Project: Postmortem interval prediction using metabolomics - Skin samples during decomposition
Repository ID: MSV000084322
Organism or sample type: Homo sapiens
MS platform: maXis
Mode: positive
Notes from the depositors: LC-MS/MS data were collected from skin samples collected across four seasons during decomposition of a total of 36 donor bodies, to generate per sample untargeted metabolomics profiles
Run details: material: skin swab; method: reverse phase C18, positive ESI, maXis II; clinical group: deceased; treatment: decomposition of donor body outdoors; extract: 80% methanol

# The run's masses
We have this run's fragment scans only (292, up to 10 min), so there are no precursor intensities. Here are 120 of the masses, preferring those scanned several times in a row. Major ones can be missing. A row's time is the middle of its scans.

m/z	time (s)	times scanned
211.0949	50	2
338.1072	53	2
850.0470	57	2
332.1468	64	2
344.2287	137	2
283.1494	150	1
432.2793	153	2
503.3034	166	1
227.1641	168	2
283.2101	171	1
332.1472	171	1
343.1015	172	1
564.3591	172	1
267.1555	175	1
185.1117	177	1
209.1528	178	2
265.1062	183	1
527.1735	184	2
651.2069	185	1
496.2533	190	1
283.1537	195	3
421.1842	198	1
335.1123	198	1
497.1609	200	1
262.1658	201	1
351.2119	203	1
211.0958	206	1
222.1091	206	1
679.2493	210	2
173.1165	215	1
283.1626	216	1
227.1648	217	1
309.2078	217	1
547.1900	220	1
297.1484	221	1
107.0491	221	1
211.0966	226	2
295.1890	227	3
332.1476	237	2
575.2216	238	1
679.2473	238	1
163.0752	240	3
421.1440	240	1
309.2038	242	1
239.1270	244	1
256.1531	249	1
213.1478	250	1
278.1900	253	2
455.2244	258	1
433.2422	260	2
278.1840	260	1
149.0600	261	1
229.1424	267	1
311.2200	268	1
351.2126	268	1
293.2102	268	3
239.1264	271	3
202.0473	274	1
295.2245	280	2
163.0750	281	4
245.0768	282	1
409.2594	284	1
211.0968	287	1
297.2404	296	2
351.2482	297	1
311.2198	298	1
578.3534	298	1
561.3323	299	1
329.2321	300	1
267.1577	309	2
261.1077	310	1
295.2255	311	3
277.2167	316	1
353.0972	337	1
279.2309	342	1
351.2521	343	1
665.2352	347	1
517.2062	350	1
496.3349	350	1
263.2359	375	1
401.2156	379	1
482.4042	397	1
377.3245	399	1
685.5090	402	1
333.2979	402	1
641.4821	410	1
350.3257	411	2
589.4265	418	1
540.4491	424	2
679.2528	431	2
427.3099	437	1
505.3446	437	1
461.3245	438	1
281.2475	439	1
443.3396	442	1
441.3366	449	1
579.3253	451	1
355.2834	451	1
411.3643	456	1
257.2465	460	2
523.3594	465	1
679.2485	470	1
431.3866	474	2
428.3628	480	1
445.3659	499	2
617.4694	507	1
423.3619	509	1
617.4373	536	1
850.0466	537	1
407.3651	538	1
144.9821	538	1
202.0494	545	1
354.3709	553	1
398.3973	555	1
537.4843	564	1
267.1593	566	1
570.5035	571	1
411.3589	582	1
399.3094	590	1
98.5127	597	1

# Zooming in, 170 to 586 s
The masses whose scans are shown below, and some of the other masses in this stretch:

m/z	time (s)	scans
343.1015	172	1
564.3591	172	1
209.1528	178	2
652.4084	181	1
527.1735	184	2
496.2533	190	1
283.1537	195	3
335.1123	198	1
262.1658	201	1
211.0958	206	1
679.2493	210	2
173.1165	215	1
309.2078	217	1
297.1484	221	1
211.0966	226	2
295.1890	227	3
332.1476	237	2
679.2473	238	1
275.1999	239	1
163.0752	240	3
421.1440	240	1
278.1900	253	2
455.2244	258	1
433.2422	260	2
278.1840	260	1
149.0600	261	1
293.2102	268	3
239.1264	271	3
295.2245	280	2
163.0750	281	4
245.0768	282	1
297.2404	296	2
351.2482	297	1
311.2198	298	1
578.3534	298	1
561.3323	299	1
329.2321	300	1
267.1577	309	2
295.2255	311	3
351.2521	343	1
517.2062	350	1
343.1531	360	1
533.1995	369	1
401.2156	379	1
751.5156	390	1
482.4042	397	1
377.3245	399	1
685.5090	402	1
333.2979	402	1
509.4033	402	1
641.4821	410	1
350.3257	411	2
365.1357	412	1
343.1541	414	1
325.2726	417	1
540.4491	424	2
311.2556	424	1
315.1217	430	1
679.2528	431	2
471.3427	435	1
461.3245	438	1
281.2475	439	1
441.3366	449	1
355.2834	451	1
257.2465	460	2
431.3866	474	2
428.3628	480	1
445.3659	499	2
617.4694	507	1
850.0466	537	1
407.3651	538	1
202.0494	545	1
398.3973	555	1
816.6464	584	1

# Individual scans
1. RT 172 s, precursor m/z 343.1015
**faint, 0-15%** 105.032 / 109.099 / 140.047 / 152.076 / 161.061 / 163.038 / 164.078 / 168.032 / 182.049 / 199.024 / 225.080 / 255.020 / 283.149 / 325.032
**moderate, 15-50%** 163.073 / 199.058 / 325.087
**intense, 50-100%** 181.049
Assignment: Likely formula C15H18O9 ([M+H]+, ion C15H19O9+). A better scan would help confirm this.
Peak assignments:
- 199.058 C9H11O5+
- 181.049 C9H9O4+
- 163.038 C9H7O3+
- 161.061 C10H9O2+
- 105.032 C7H5O+

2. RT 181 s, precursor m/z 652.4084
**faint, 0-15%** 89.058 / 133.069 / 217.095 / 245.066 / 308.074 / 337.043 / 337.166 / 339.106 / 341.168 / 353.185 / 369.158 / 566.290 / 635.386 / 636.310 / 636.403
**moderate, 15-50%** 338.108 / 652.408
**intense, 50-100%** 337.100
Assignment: Ion formula probably C28H62NO15+. A better scan would help confirm this.

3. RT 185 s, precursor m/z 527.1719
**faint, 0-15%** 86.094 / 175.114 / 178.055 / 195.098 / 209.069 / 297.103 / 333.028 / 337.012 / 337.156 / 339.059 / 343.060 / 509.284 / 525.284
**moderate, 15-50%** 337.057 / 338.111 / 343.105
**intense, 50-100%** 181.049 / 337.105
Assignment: Ion formula probably C24H31O13+. A better scan would help confirm this. Some main peaks are unassigned, so the spectrum may be mixed.

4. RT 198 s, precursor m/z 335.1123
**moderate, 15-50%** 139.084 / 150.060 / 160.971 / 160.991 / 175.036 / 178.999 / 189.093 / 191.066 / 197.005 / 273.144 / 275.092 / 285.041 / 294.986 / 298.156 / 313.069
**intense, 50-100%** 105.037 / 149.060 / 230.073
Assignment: Mass differences fit C2H4O2 to 275.092.

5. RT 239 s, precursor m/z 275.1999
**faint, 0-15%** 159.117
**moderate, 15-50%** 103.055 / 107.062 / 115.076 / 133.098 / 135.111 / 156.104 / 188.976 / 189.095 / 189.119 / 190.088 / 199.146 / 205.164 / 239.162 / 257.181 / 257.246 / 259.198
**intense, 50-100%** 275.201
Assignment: Ion formula probably C18H27O2+. Another ion of the same compound would help confirm this. Some main peaks are unassigned, so the spectrum may be mixed.

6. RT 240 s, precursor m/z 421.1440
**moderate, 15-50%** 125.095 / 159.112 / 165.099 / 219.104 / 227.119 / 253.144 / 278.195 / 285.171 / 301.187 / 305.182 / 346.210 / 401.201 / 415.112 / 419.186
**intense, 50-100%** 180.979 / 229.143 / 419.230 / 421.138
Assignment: Unknown.

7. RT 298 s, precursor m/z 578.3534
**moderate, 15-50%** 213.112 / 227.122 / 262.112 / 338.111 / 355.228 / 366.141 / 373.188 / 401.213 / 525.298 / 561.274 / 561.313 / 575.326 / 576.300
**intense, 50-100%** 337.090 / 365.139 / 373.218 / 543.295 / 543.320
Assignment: Ion formula probably C28H52NO11+. Another ion of the same compound would help confirm this.

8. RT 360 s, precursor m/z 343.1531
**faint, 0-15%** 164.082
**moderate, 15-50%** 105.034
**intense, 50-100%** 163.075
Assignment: [M+H]+ of C20H22O5; best candidate, uncertain: Di(propylene glycol) dibenzoate, CC(COCC(C)OC(=O)c1ccccc1)OC(=O)c1ccccc1.
Peak assignments:
- 163.075 C10H11O2+
- 105.034 C7H5O+
Possible structures for C20H22O5 [M+H]+ (probability):
- Di(propylene glycol) dibenzoate, CC(COCC(C)OC(=O)c1ccccc1)OC(=O)c1ccccc1 (0.61)
- 2-(2-benzoyloxypropoxy)propyl benzoate, CC(COC(=O)c1ccccc1)OCC(C)OC(=O)c1ccccc1 (0.11)
- 3-(3-benzoyloxypropoxy)propyl benzoate, O=C(OCCCOCCCOC(=O)c1ccccc1)c1ccccc1 (0.10)
- 2-(1-benzoyloxypropan-2-yloxy)propyl benzoate, CC(COC(=O)c1ccccc1)OC(C)COC(=O)c1ccccc1 (0.09)
- not listed (0.09)

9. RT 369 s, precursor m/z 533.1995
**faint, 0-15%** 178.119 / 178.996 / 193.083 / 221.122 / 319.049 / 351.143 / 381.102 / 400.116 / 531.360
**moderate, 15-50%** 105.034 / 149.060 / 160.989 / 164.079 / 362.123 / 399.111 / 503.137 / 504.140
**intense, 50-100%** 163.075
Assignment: [M+H]+ of C26H25FN8O4; best candidate, uncertain: C#CCN(Cc1cc2c(=O)[nH]c(C)nc2cc1C)c1ccc(C(=O)NC(CCc2nn[nH]n2)C(=O)O)c(F)c1. A better scan would help confirm this.
Peak assignments:
- 178.119 C6H16N3O3+
Possible structures for C26H25FN8O4 [M+H]+ (probability):
- C#CCN(Cc1cc2c(=O)[nH]c(C)nc2cc1C)c1ccc(C(=O)NC(CCc2nn[nH]n2)C(=O)O)c(F)c1 (0.66)
- not listed (0.34)

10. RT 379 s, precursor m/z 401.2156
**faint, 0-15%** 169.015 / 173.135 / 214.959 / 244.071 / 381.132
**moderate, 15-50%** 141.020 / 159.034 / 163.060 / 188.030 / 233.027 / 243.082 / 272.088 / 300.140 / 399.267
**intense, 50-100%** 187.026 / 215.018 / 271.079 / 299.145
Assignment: Ion formula probably C20H33O8+. A better scan would help confirm this.

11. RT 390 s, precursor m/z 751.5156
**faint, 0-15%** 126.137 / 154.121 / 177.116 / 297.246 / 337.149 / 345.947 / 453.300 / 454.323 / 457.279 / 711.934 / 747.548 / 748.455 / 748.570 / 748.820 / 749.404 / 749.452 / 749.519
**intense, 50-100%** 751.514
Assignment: Ion formula probably C37H76NaO13+. Another ion of the same compound would help confirm this.

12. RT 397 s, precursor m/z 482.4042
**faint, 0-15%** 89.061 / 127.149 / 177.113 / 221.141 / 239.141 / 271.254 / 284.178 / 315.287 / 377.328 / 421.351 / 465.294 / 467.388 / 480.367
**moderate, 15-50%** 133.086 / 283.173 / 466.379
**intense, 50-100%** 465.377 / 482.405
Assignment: Likely formula C25H52O7 ([M+NH4]+, ion C25H56NO7+).
Peak assignments:
- 482.405 C25H56NO7+ precursor
- 465.377 C25H53O7+
- 283.173 C12H27O7+
Possible structures for C25H52O7 [M+NH4]+ (probability):
- CCCCCCCCCCCCCOCCOCCOCCOCCOCCOCCO (0.33)
- CC(C)CCCCCCCCCCOCCOCCOCCOCCOCCOCCO (0.15)
- not listed (0.52)

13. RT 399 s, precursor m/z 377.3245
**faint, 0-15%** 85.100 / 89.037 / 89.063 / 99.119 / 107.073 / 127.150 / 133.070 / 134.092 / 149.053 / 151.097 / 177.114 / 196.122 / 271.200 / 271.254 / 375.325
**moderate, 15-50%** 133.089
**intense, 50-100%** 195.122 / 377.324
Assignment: Likely formula C21H44O5 ([M+H]+, ion C21H45O5+). A better scan would help confirm this.
Peak assignments:
- 377.324 C21H45O5+ precursor
- 195.122 C8H19O5+
- 99.119 C7H15+
- 85.100 C6H13+
Possible structures for C21H44O5 [M+H]+ (probability):
- 2-[2-[2-(2-tridecoxyethoxy)ethoxy]ethoxy]ethanol, CCCCCCCCCCCCCOCCOCCOCCOCCO (0.31)
- 1-[2-[2-[2-(2-pentoxyethoxy)ethoxy]ethoxy]ethoxy]octane, CCCCCCCCOCCOCCOCCOCCOCCCCC (0.04)
- 2-[2-[2-[2-(11-methyldodecoxy)ethoxy]ethoxy]ethoxy]ethanol, CC(C)CCCCCCCCCCOCCOCCOCCOCCO (0.03)
- 1-[2-[2-[2-(2-hexoxyethoxy)ethoxy]ethoxy]ethoxy]heptane, CCCCCCCOCCOCCOCCOCCOCCCCCC (0.03)
- 2-[2-[2-(2-tridecan-5-yloxyethoxy)ethoxy]ethoxy]ethanol, CCCCCCCCC(CCCC)OCCOCCOCCOCCO (0.03)
- not listed (0.56)

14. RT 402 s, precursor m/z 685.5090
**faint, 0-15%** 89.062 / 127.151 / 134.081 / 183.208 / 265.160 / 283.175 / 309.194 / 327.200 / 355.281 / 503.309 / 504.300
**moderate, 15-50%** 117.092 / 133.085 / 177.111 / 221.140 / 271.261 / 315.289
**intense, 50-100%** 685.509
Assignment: Ion formula probably C35H73O12+.
Peak assignments:
- 685.509 C35H73O12+ precursor
- 503.309 C22H47O12+
- 355.281 C21H39O4+
- 327.200 C14H31O8+
- 315.289 C19H39O3+
- 309.194 C14H29O7+
- 283.175 C12H27O7+
- 271.261 C17H35O2+
- 265.160 C19H21O+
- 221.140 C10H21O5+
- 177.111 C8H17O4+
- 133.085 C6H13O3+
- 117.092 C6H13O2+
Possible structures for C35H72O12 [M+H]+ (probability):
- CCCCCCCCCCCCCOCCOCCOCCOCCOCCOCCOCCOCCOCCOCCOCCO (0.41)
- not listed (0.59)

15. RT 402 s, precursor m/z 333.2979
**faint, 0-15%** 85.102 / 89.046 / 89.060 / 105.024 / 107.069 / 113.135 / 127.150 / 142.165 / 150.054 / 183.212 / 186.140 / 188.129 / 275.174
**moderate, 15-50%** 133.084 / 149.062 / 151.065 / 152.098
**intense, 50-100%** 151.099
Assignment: Low-mass fragments fit 107.069 C4H11O3+, 89.060 C4H9O2+.

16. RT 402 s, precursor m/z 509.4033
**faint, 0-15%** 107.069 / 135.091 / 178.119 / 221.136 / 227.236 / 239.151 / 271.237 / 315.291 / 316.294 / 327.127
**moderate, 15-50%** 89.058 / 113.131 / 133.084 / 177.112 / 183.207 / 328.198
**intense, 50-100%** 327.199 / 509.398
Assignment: Low-mass fragments fit 113.131 C8H17+, 107.069 C4H11O3+, 89.058 C4H9O2+.

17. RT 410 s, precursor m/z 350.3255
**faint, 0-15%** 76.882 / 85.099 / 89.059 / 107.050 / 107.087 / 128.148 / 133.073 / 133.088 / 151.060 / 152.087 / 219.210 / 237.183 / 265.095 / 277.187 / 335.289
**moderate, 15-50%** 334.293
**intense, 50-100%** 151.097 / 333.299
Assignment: Ion formula probably C19H44NO4+.
Peak assignments:
- 334.293 C18H40NO4+
- 333.299 C19H41O4+
- 151.097 C6H15O4+
- 107.087 C8H11+

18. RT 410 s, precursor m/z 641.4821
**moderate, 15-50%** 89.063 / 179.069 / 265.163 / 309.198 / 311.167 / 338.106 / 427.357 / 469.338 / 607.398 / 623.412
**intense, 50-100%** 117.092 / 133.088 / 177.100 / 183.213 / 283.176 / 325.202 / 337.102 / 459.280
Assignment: Ion formula probably C33H69O11+.

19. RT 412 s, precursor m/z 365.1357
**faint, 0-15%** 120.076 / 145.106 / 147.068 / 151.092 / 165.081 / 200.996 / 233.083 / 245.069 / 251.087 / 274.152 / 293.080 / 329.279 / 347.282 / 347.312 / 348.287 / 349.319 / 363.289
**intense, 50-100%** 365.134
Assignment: Ion formula probably C20H22NaO5+. Another ion of the same compound would help confirm this.

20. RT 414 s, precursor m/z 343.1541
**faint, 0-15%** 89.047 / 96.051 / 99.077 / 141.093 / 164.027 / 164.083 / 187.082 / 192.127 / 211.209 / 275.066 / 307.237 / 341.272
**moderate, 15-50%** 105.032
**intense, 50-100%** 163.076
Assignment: Likely Di(propylene glycol) dibenzoate, CC(COCC(C)OC(=O)c1ccccc1)OC(=O)c1ccccc1 (C20H22O5, [M+H]+). A better scan would help confirm this.
Peak assignments:
- 163.076 C10H11O2+
- 105.032 C7H5O+ benzoyl
Possible structures for C20H22O5 [M+H]+ (probability):
- Di(propylene glycol) dibenzoate, CC(COCC(C)OC(=O)c1ccccc1)OC(=O)c1ccccc1 (0.74)
- 2-(2-benzoyloxypropoxy)propyl benzoate, CC(COC(=O)c1ccccc1)OCC(C)OC(=O)c1ccccc1 (0.08)
- not listed (0.18)

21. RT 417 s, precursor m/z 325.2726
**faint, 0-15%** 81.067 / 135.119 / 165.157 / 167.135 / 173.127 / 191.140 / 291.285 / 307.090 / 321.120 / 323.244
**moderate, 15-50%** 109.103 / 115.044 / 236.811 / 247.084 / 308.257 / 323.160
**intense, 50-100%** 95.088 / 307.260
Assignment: Mass differences fit H2S to 291.285.

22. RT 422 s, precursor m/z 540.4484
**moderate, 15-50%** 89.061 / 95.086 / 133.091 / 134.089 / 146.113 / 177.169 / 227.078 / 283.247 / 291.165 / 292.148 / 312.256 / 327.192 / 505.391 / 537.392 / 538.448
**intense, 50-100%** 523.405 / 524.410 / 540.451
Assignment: Ion formula probably C28H62NO8+. A better scan would help confirm this.

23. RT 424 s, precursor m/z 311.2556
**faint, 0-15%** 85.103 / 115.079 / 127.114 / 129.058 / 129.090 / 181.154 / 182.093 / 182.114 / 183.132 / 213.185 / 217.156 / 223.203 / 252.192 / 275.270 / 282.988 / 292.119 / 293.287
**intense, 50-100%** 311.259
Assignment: Ion formula probably C19H35O3+. A better scan would help confirm this.

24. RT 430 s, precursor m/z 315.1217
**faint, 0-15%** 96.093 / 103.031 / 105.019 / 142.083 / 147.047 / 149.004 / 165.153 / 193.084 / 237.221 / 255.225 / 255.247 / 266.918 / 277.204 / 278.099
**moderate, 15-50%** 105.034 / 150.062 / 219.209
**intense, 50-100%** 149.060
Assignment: Ion formula probably C18H19O5+.
Peak assignments:
- 193.084 C11H13O3+
- 149.060 C9H9O2+
- 105.034 C7H5O+
- 105.019 C3H5O4+
Possible structures for C18H18O5 [M+H]+ (probability):
- Diethylene glycol dibenzoate, O=C(OCCOCCOC(=O)c1ccccc1)c1ccccc1 (0.43)
- not listed (0.57)

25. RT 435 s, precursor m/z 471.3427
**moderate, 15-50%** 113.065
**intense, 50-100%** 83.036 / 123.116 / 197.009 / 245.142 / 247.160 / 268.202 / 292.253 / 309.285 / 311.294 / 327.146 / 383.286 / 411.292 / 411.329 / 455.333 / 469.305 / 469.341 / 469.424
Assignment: Ion formula probably C30H47O4+. A better scan would help confirm this.

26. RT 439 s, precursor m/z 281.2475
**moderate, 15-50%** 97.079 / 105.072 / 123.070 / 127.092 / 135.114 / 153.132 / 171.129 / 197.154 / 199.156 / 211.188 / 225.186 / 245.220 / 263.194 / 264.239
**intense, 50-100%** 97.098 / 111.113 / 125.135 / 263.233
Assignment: Ion formula probably C18H33O2+. Some main peaks are unassigned, so the spectrum may be mixed.

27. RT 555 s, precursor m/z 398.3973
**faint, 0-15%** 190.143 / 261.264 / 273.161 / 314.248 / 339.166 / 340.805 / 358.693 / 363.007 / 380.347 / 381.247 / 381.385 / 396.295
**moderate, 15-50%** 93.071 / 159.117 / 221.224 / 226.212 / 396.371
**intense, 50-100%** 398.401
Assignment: Low-mass fragments fit 159.117 C12H15+, 93.071 C7H9+.

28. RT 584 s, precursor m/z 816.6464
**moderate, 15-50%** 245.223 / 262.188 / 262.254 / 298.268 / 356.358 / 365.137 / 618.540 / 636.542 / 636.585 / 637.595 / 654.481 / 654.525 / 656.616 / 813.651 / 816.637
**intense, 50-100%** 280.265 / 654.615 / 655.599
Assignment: Tentatively the lipid HexCer 40:1;O4 (C46H89NO10, [M+H]+). A better scan would help confirm this.
Peak assignments:
- 656.616 C40H82NO5+
- 655.599 C44H79O3+
- 654.615 C44H80NO2+
- 654.525 C38H72NO7+
- 637.595 C44H77O2+
- 636.542 C35H74NO8+
- 280.265 C18H34NO+
- 262.254 C18H32N+

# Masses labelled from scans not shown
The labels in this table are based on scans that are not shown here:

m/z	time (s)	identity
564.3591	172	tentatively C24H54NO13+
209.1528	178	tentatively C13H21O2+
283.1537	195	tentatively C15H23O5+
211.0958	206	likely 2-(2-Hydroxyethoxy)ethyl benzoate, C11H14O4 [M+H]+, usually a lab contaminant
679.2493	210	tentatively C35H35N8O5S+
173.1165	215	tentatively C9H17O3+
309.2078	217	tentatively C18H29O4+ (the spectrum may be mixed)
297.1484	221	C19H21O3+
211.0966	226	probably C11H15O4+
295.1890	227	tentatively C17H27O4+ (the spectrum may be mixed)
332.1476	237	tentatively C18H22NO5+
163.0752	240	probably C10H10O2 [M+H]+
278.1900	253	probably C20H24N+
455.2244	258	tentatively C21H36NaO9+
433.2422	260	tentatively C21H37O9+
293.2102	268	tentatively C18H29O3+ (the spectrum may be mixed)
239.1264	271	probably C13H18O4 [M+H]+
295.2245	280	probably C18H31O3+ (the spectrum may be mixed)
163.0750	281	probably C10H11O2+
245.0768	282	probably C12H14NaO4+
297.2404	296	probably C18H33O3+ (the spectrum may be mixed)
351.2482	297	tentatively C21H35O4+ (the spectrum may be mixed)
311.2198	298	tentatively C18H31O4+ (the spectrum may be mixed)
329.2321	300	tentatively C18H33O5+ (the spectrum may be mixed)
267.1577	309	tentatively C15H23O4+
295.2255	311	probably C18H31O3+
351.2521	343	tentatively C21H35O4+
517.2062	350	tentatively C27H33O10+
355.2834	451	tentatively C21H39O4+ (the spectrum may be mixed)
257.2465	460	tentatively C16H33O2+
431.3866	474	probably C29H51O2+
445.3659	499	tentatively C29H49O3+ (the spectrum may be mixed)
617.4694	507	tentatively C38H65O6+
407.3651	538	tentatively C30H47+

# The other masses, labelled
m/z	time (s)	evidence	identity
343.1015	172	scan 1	probably C15H18O9 [M+H]+
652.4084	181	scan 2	tentatively C28H62NO15+
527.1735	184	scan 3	tentatively C24H31O13+ (the spectrum may be mixed)
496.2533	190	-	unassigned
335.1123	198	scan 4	unassigned
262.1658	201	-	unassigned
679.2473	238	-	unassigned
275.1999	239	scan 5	tentatively C18H27O2+ (the spectrum may be mixed)
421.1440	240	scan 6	unassigned
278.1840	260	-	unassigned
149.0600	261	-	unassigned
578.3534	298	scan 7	tentatively C28H52NO11+
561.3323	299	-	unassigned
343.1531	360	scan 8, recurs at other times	tentatively Di(propylene glycol) dibenzoate, C20H22O5 [M+H]+, usually a lab contaminant (perhaps background, or a peak's tail)
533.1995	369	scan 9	tentatively C#CCN(Cc1cc2c(=O)[nH]c(C)nc2cc1C)c1ccc(C(=O)NC(CCc2nn[nH]n2)C(=O)O)c(F)c1, C26H25FN8O4 [M+H]+
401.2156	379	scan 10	tentatively C20H33O8+
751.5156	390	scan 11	tentatively C37H76NaO13+
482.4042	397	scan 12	probably C25H52O7 [M+NH4]+
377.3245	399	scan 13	probably C21H44O5 [M+H]+
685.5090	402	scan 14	tentatively C35H73O12+
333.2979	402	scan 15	unassigned
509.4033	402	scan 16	unassigned
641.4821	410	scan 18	tentatively C33H69O11+
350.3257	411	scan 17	tentatively C19H44NO4+
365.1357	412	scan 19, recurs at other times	tentatively C20H22NaO5+ (perhaps background, or a peak's tail)
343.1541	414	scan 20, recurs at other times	likely Di(propylene glycol) dibenzoate, C20H22O5 [M+H]+, usually a lab contaminant (perhaps background, or a peak's tail)
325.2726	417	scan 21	unassigned
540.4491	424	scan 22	tentatively C28H62NO8+
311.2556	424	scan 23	tentatively C19H35O3+
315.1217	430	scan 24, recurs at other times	tentatively C18H19O5+ (perhaps background, or a peak's tail)
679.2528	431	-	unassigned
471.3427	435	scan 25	tentatively C30H47O4+
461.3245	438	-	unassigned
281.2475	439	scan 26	tentatively C18H33O2+ (the spectrum may be mixed)
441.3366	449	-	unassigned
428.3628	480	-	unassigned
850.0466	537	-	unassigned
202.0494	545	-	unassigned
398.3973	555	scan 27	unassigned
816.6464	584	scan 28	tentatively HexCer 40:1;O4, C46H89NO10 [M+H]+